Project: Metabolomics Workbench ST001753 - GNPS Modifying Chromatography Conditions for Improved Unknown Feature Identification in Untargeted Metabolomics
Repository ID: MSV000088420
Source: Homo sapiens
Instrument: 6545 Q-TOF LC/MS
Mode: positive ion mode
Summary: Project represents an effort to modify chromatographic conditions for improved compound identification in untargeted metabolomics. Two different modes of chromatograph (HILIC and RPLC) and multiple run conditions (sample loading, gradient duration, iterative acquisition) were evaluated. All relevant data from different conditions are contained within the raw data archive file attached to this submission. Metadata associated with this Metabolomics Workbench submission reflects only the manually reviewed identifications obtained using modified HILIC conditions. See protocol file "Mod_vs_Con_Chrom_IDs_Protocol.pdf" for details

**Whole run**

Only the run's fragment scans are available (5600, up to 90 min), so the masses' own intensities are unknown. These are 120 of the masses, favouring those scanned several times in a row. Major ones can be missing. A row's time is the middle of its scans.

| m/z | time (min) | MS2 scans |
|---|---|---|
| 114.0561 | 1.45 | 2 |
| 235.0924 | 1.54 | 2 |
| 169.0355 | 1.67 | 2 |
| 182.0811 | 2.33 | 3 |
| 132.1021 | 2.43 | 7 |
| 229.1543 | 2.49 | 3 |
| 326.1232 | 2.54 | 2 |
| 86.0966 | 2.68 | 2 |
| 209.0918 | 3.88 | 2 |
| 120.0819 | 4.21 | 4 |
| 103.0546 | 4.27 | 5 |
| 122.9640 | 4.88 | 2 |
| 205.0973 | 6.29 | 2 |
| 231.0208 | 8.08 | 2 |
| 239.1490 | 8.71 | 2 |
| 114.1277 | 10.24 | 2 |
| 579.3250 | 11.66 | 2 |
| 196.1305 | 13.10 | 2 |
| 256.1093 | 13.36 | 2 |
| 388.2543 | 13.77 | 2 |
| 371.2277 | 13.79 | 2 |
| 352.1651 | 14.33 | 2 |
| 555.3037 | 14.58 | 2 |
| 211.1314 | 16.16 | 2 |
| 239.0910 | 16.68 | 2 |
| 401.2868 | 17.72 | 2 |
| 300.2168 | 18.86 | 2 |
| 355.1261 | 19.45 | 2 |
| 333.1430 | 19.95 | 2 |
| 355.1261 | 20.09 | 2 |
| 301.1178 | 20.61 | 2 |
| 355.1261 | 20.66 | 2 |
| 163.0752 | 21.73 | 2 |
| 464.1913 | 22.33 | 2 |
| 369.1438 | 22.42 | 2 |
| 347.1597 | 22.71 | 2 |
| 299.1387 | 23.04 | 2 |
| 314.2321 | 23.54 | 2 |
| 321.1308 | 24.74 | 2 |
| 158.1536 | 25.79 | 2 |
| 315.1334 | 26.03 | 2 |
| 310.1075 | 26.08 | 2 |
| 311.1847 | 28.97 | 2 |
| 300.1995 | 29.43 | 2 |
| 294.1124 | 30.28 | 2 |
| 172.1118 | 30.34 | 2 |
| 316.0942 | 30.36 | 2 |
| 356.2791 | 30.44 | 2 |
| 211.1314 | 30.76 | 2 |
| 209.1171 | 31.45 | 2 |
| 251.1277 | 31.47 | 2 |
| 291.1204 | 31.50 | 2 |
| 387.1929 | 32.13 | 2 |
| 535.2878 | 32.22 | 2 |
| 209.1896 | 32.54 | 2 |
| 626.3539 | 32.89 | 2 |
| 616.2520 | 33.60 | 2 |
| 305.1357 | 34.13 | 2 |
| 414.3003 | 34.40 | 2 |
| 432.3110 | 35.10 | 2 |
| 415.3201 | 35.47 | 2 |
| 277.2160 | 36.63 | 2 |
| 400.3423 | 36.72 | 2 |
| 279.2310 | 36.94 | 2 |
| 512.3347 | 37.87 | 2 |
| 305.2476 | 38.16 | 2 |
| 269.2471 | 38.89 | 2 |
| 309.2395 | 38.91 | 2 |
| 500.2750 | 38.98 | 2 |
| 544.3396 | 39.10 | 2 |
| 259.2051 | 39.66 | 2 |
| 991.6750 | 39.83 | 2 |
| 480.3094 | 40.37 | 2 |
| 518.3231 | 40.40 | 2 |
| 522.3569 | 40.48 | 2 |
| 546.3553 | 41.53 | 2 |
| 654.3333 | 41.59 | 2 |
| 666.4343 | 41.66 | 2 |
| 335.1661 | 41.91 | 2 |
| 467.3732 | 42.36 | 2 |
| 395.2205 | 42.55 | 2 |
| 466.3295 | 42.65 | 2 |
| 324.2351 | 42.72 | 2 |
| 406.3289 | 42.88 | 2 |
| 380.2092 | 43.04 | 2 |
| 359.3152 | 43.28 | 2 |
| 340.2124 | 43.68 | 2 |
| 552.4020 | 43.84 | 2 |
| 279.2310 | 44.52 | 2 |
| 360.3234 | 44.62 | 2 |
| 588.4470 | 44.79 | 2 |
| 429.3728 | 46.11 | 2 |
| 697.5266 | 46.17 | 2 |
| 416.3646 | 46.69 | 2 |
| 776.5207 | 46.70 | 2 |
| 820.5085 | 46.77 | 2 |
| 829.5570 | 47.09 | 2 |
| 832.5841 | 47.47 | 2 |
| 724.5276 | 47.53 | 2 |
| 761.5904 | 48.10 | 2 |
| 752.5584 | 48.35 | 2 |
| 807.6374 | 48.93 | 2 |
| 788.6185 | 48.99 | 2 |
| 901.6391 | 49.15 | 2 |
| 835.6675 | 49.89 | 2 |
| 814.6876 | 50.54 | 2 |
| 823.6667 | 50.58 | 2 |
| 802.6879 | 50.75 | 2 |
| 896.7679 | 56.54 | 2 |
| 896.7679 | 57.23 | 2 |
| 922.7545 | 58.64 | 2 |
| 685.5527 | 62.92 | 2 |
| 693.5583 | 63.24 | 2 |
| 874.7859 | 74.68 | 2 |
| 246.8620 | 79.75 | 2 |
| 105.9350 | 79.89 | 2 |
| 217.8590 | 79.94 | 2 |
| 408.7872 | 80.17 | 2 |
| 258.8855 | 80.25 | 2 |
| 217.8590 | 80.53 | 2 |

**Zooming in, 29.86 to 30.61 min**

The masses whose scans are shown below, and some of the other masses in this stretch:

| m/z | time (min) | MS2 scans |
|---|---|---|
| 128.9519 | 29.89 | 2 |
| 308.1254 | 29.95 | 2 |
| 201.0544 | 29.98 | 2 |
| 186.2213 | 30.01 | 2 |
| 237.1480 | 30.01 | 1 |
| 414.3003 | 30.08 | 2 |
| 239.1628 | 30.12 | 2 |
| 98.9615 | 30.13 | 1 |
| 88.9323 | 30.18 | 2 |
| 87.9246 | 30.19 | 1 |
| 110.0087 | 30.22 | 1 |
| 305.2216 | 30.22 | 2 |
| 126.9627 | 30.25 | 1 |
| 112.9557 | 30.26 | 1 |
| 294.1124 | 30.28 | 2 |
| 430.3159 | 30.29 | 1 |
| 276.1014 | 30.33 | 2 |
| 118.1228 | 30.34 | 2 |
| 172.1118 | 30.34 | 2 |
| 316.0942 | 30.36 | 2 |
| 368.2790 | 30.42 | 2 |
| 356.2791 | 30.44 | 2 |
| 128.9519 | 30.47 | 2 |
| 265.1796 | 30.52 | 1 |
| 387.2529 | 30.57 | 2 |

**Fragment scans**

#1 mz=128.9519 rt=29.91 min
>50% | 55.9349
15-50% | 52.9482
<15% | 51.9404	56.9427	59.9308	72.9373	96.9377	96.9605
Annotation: Reads as inorganic or metal-containing ion. Confidence 0.80.

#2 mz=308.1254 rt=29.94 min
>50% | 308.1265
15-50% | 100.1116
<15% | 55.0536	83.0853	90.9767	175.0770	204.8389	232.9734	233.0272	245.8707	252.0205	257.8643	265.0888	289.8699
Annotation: Low-mass fragments fit 100.1116 C6H14N+, 83.0853 C6H11+, 55.0536 C4H7+. No formula scored well. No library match.

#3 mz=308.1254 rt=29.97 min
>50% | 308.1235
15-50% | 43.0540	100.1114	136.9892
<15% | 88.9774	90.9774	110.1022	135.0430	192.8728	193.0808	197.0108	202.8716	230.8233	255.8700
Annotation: Low-mass fragments fit 100.1114 C6H14N+, 43.0540 C3H7+. No formula scored well. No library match.

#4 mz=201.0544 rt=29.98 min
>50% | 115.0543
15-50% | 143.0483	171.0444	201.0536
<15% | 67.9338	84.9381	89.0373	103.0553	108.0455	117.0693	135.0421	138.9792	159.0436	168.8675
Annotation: Ion formula C12H9O3+; adduct and structure open. Confidence 1.00.
Peaks:
- 201.0536: C12H9O3+ (precursor)
- 171.0444: C11H7O2+ (loss of CH2O)
- 159.0436: C10H7O2+ (loss of C2H2O)
- 143.0483: C10H7O+ (loss of C2H2O2)
- 117.0693: C9H9+ (loss of C3O3)
- 115.0543: C9H7+ (loss of C3H2O3)

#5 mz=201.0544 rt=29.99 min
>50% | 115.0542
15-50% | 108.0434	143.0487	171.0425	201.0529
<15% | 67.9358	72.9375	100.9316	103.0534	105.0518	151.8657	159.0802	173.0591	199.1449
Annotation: Tentative composition C12H9O3+. This spectrum alone may not be enough to confirm it. Confidence 0.73.
Peaks:
- 201.0529: C12H9O3+ (precursor)
- 173.0591: C11H9O2+ (loss of CO)
- 171.0425: C11H7O2+ (loss of CH2O)
- 143.0487: C10H7O+ (loss of C2H2O2)
- 115.0542: C9H7+ (loss of C3H2O3)
- 103.0534: C8H7+ (loss of C4H2O3)

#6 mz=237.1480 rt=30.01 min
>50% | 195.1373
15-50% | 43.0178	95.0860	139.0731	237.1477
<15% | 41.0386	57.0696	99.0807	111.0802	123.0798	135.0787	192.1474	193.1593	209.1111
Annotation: C14H21O3+; most likely C14H20O3 as [M+H]+. No structure assigned. Confidence 0.82.
Peaks:
- 237.1477: C14H21O3+ (precursor)
- 195.1373: C12H19O2+ (loss of C2H2O)
- 193.1593: C13H21O+ (loss of CO2)
- 123.0798: C8H11O+ (loss of C6H10O2)
- 111.0802: C7H11O+ (loss of C7H10O2)
- 99.0807: C6H11O+ (loss of C8H10O2)
- 95.0860: C7H11+ (loss of C7H10O3)
- 57.0696: C4H9+ (loss of C10H12O3)
- 43.0178: C2H3O+ (loss of C12H18O2)
- 41.0386: C3H5+ (loss of C11H16O3)

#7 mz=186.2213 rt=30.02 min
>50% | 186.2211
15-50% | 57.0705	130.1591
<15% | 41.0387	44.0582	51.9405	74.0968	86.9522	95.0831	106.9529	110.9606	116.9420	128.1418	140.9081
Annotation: Tentative composition C12H28N+. This spectrum alone may not be enough to confirm it. Confidence 0.67.
Peaks:
- 186.2211: C12H28N+ (precursor)
- 130.1591: C8H20N+ (loss of C4H8)
- 74.0968: C4H12N+ (loss of C8H16)
- 57.0705: C4H9+ (loss of C8H19N)
- 41.0387: C3H5+

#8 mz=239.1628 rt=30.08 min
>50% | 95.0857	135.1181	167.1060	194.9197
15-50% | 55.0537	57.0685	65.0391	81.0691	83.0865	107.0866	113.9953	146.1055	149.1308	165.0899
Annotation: Low-mass fragments fit 95.0857 C7H11+, 83.0865 C6H11+, 65.0391 C5H5+, 57.0685 C4H9+, 55.0537 C4H7+. No formula scored well. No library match.

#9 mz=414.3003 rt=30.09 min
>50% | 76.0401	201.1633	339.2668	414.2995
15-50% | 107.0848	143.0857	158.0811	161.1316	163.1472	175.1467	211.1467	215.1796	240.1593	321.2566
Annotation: Ion formula C26H40NO3+; adduct and structure open. Confidence 1.00.
Peaks:
- 414.2995: C26H40NO3+ (precursor)
- 339.2668: C24H35O+ (loss of C2H5NO2)
- 321.2566: C24H33+ (loss of C2H7NO3)
- 240.1593: C13H22NO3+ (loss of C13H18)
- 215.1796: C16H23+ (loss of C10H17NO3)
- 211.1467: C16H19+
- 201.1633: C15H21+
- 175.1467: C13H19+
- 163.1472: C12H19+
- 161.1316: C12H17+
- 158.0811: C7H12NO3+
- 143.0857: C11H11+
- 107.0848: C8H11+
- 76.0401: C2H6NO2+

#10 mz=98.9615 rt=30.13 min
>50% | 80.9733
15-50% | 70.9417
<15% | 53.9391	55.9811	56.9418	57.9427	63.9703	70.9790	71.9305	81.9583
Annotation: Reads as inorganic or metal-containing ion. Confidence 0.80.

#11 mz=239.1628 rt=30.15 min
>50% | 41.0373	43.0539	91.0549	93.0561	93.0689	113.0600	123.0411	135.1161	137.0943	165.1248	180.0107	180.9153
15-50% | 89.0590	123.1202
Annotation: Low-mass fragments fit 89.0590 C4H9O2+, 43.0539 C3H7+, 41.0373 C3H5+. Possible markers: 89.0590 (polyethylene glycol unit). Ranked ion formulas (unconfirmed): C14H23O3+ 0.17. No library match.

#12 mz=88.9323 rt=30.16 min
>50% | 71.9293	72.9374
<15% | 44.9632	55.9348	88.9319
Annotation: Reads as inorganic or metal-containing ion. Confidence 0.80.

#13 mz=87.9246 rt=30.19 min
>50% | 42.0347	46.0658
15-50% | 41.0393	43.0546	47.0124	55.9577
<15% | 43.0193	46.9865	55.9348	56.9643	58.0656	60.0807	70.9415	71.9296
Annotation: No formula scored well. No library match.

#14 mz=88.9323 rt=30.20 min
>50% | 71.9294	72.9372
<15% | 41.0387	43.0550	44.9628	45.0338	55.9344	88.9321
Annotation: Reads as inorganic or metal-containing ion. Confidence 0.80.

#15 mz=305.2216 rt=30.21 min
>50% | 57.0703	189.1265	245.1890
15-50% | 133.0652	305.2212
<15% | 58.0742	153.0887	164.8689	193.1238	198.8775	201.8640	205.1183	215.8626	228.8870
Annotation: C18H29N2O2+; most likely C18H28N2O2 as [M+H]+. No structure assigned. Confidence 0.74.
Peaks:
- 305.2212: C18H29N2O2+ (precursor)
- 245.1890: C17H25O+ (loss of CH4N2O)
- 189.1265: C13H17O+ (loss of C5H12N2O)
- 133.0652: C9H9O+ (loss of C9H20N2O)
- 57.0703: C4H9+

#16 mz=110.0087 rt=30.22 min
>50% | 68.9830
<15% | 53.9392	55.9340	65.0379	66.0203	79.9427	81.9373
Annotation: Reads as inorganic or metal-containing ion. Confidence 0.80.

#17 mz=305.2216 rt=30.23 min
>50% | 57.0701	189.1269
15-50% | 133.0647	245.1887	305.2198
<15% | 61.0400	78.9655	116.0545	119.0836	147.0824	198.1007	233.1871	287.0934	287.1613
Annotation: C18H29N2O2+; most likely C18H28N2O2 as [M+H]+. No structure assigned. Confidence 0.74.
Peaks:
- 305.2198: C18H29N2O2+ (precursor)
- 245.1887: C17H25O+ (loss of CH4N2O)
- 189.1269: C13H17O+ (loss of C5H12N2O)
- 133.0647: C9H9O+ (loss of C9H20N2O)
- 57.0701: C4H9+

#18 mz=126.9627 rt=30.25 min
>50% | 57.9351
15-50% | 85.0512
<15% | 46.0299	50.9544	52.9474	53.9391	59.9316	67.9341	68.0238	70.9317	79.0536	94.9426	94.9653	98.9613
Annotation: Reads as inorganic or metal-containing ion. Confidence 0.80.

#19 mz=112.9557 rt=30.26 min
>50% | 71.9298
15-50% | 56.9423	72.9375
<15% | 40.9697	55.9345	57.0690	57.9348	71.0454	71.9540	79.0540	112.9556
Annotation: Reads as inorganic or metal-containing ion. Confidence 0.80.

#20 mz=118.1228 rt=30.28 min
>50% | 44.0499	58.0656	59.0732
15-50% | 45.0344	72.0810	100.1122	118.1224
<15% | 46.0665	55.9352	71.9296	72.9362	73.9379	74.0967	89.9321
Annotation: Likely N,N-Diethylethanolamine, CCN(CC)CCO (C6H15NO, [M+H]+). Confidence 0.80. Class: Organonitrogen compounds.
Ranked candidates for C6H15NO [M+H]+:
- N,N-Diethylethanolamine, CCN(CC)CCO 80%
- something else 20%
Peaks:
- 118.1224: C6H16NO+ (precursor)
- 100.1122: C6H14N+ (loss of H2O)
- 74.0967: C4H12N+ (loss of C2H4O)
- 72.0810: C4H10N+ (loss of C2H6O)
- 58.0656: C3H8N+ (loss of C3H8O)
- 45.0344: C2H5O+ (loss of C4H11N)
- 44.0499: C2H6N+ (loss of C4H10O)

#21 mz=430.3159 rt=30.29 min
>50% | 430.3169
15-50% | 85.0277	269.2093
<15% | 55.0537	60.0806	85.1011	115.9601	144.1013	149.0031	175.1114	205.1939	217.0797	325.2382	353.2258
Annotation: Fragments are those of a acylcarnitine. Mass fits CAR 16:1;O2, C23H43NO6, as [M+H]+. Only the carbons, unsaturation and extra oxygens of the chain are known.
Peaks:
- 430.3169: C23H44NO6+ (precursor)
- 325.2382: C19H33O4+ (loss of C4H11NO2)
- 269.2093: C16H29O3+ (loss of C7H15NO3)
- 205.1939: C15H25+
- 175.1114: C12H15O+
- 144.1013: C7H14NO2+
- 85.1011: C6H13+
- 85.0277: C4H5O2+
- 60.0806: C3H10N+
- 55.0537: C4H7+

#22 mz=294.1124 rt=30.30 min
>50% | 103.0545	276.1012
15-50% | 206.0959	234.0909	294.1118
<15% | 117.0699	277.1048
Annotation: [M+H]+ of oxaprozin (C18H15NO3); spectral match. O=C(O)CCc1nc(-c2ccccc2)c(-c2ccccc2)o1.
Peaks:
- 294.1118: C18H16NO3+ (precursor)
- 276.1012: C18H14NO2+ (loss of H2O)
- 234.0909: C16H12NO+ (*Cc1nc(-c2ccccc2)c(-c2ccccc2)o1)
- 206.0959: C15H12N+ (loss of C3H4O3)
- 117.0699: C9H9+ (loss of C9H7NO3)
- 103.0545: C8H7+ (loss of C10H9NO3)

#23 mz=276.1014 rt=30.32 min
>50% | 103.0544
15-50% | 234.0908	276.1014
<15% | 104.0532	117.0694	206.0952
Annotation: Elutes with scan 22, and the two masses fit one molecule, C18H15NO3, as [M+H]+ there and [M+H-H2O]+ here. oxaprozin, O=C(O)CCc1nc(-c2ccccc2)c(-c2ccccc2)o1; C18H15NO3, [M+H-H2O]+. No standard was run. Confidence 0.91. Class: Azoles.
Ranked candidates for C18H15NO3 [M+H-H2O]+:
- oxaprozin, O=C(O)CCc1nc(-c2ccccc2)c(-c2ccccc2)o1 91%
- something else 9%
Peaks:
- 276.1014: C18H14NO2+ (precursor)
- 234.0908: C16H12NO+ (loss of C2H2O)
- 206.0952: C15H12N+ (loss of C3H2O2)
- 117.0694: C9H9+ (loss of C9H5NO2)
- 103.0544: C8H7+ (loss of C10H7NO2)

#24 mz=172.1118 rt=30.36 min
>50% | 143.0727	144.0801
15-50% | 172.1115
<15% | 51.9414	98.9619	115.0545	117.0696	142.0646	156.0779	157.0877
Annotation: C12H14N+; most likely C12H13N as [M+H]+. No structure assigned. Confidence 0.95.
Ranked candidates for C12H13N [M+H]+:
- CCc1c[nH]cc1-c1ccccc1 (in silico) 15%
- N-ethylnaphthalen-1-amine, CCNc1cccc2ccccc12 14%
- N-ethylnaphthalen-2-amine, CCNc1ccc2ccccc2c1 9%
- something else 62%
Peaks:
- 172.1115: C12H14N+ (precursor)
- 144.0801: C10H10N+ (loss of C2H4)

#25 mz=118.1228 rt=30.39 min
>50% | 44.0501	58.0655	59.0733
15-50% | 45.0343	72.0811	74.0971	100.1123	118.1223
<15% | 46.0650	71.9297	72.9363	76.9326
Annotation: Likely N,N-Diethylethanolamine, CCN(CC)CCO (C6H15NO, [M+H]+). Confidence 0.80. Class: Organonitrogen compounds.
Ranked candidates for C6H15NO [M+H]+:
- N,N-Diethylethanolamine, CCN(CC)CCO 80%
- something else 20%
Peaks:
- 118.1223: C6H16NO+ (precursor)
- 100.1123: C6H14N+ (loss of H2O)
- 74.0971: C4H12N+ (loss of C2H4O)
- 72.0811: C4H10N+ (loss of C2H6O)
- 58.0655: C3H8N+ (loss of C3H8O)
- 45.0343: C2H5O+ (loss of C4H11N)
- 44.0501: C2H6N+ (loss of C4H10O)

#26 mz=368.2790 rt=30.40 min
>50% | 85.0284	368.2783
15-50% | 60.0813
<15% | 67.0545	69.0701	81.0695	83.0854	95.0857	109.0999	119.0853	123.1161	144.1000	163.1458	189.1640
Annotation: acylcarnitine; CAR 14:2; C21H37NO4; [M+H]+.
Peaks:
- 368.2783: C21H38NO4+ (precursor)
- 189.1640: C14H21+ (loss of C7H17NO4)
- 123.1161: C9H15+
- 85.0284: C4H5O2+
- 69.0701: C5H9+
- 60.0813: C3H10N+

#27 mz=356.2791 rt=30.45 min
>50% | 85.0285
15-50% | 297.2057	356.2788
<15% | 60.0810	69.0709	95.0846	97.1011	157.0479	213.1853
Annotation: acylcarnitine; CAR 13:1; C20H37NO4; [M+H]+.
Peaks:
- 356.2788: C20H38NO4+ (precursor)
- 297.2057: C17H29O4+ (loss of C3H9N)
- 85.0285: C4H5O2+
- 69.0709: C5H9+
- 60.0810: C3H10N+

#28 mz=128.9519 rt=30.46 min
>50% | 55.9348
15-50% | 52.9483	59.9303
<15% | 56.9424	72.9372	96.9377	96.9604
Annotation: Reads as inorganic or metal-containing ion. Confidence 0.80.

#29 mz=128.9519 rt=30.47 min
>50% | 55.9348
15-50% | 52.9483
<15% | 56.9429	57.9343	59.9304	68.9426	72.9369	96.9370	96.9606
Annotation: Reads as inorganic or metal-containing ion. Confidence 0.80.

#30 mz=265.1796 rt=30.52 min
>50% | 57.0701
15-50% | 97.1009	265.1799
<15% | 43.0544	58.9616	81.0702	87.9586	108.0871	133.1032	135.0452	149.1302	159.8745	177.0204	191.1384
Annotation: C16H25O3+; most likely C16H24O3 as [M+H]+. No structure assigned. Confidence 0.79.
Peaks:
- 265.1799: C16H25O3+ (precursor)
- 135.0452: C8H7O2+ (loss of C8H18O)
- 97.1009: C7H13+ (loss of C9H12O3)
- 81.0702: C6H9+ (loss of C10H16O3)
- 57.0701: C4H9+
- 43.0544: C3H7+

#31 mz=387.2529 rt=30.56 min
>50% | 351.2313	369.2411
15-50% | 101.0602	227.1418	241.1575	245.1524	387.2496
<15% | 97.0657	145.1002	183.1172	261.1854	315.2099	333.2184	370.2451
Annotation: Ion formula C24H35O4+; adduct and structure open. Confidence 0.96.
Ranked candidates:
- 12alpha-hydroxy-3-oxochola-4,6-dien-24-oate, CC(CCC(=O)O)C1CCC2C3C=CC4=CC(=O)CCC4(C)C3CC(O)C12C as [M+H]+ 46%
- 7alpha,12alpha-dihydroxy-3-oxochol-4-en-24-oate, CC(CCC(=O)O)C1CCC2C3C(O)CC4=CC(=O)CCC4(C)C3CC(O)C12C as [M+H-H2O]+ 4%
- something else 50%
Peaks:
- 387.2496: C24H35O4+ (precursor)
- 369.2411: C24H33O3+ (loss of H2O)
- 351.2313: C24H31O2+ (loss of 2 H2O)
- 333.2184: C24H29O+ (loss of 3 H2O)
- 315.2099: C24H27+
- 261.1854: C17H25O2+ (loss of C7H10O2)
- 245.1524: C16H21O2+ (loss of C8H14O2)
- 241.1575: C17H21O+ (loss of C7H14O3)
- 227.1418: C16H19O+ (loss of C8H16O3)
- 183.1172: C14H15+
- 145.1002: C11H13+
- 101.0602: C5H9O2+
- 97.0657: C6H9O+

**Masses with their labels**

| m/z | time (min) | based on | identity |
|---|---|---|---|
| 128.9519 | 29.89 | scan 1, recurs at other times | probably an inorganic or metal-containing ion (perhaps background, or a peak's tail) |
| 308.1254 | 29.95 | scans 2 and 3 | unknown |
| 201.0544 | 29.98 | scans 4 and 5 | C12H9O3+ |
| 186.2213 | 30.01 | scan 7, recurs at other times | tentatively C12H28N+ (perhaps background, or a peak's tail) |
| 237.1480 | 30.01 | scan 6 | probably C14H20O3 [M+H]+ |
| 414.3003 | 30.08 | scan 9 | C26H40NO3+ |
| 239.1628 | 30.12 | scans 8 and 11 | unknown |
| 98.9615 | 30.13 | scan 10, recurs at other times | probably an inorganic or metal-containing ion (perhaps background, or a peak's tail) |
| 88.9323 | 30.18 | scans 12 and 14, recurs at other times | probably an inorganic or metal-containing ion (perhaps background, or a peak's tail) |
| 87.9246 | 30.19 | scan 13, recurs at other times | unknown (perhaps background, or a peak's tail) |
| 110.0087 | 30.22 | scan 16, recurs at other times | probably an inorganic or metal-containing ion (perhaps background, or a peak's tail) |
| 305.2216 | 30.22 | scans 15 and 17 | probably C18H28N2O2 [M+H]+ |
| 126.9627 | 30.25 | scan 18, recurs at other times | probably an inorganic or metal-containing ion (perhaps background, or a peak's tail) |
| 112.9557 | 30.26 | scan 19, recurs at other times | probably an inorganic or metal-containing ion (perhaps background, or a peak's tail) |
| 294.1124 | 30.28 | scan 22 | putatively oxaprozin, C18H15NO3 [M+H]+ |
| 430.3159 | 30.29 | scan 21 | CAR 16:1;O2, C23H43NO6 [M+H]+ |
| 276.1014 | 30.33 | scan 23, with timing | probably [M+H-H2O]+ of the molecule that gives 294.1124 (putatively oxaprozin) |
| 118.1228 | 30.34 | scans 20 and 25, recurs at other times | likely N,N-Diethylethanolamine, C6H15NO [M+H]+, usually a lab contaminant (perhaps background, or a peak's tail) |
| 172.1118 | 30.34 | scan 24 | probably C12H13N [M+H]+ |
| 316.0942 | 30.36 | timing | probably [M+Na]+ of the molecule that gives 294.1124 (putatively oxaprozin) |
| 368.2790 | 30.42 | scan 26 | CAR 14:2, C21H37NO4 [M+H]+ |
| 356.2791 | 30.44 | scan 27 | CAR 13:1, C20H37NO4 [M+H]+ |
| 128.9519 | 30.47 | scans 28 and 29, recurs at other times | probably an inorganic or metal-containing ion (perhaps background, or a peak's tail) |
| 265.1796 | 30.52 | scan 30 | probably C16H24O3 [M+H]+ |
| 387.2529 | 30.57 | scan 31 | C24H35O4+ |

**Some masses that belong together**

- At 30.28 min, 3 masses probably come from one molecule, putatively oxaprozin (C18H15NO3): 294.1124 [M+H]+, 316.0942 [M+Na]+ and 276.1014 [M+H-H2O]+.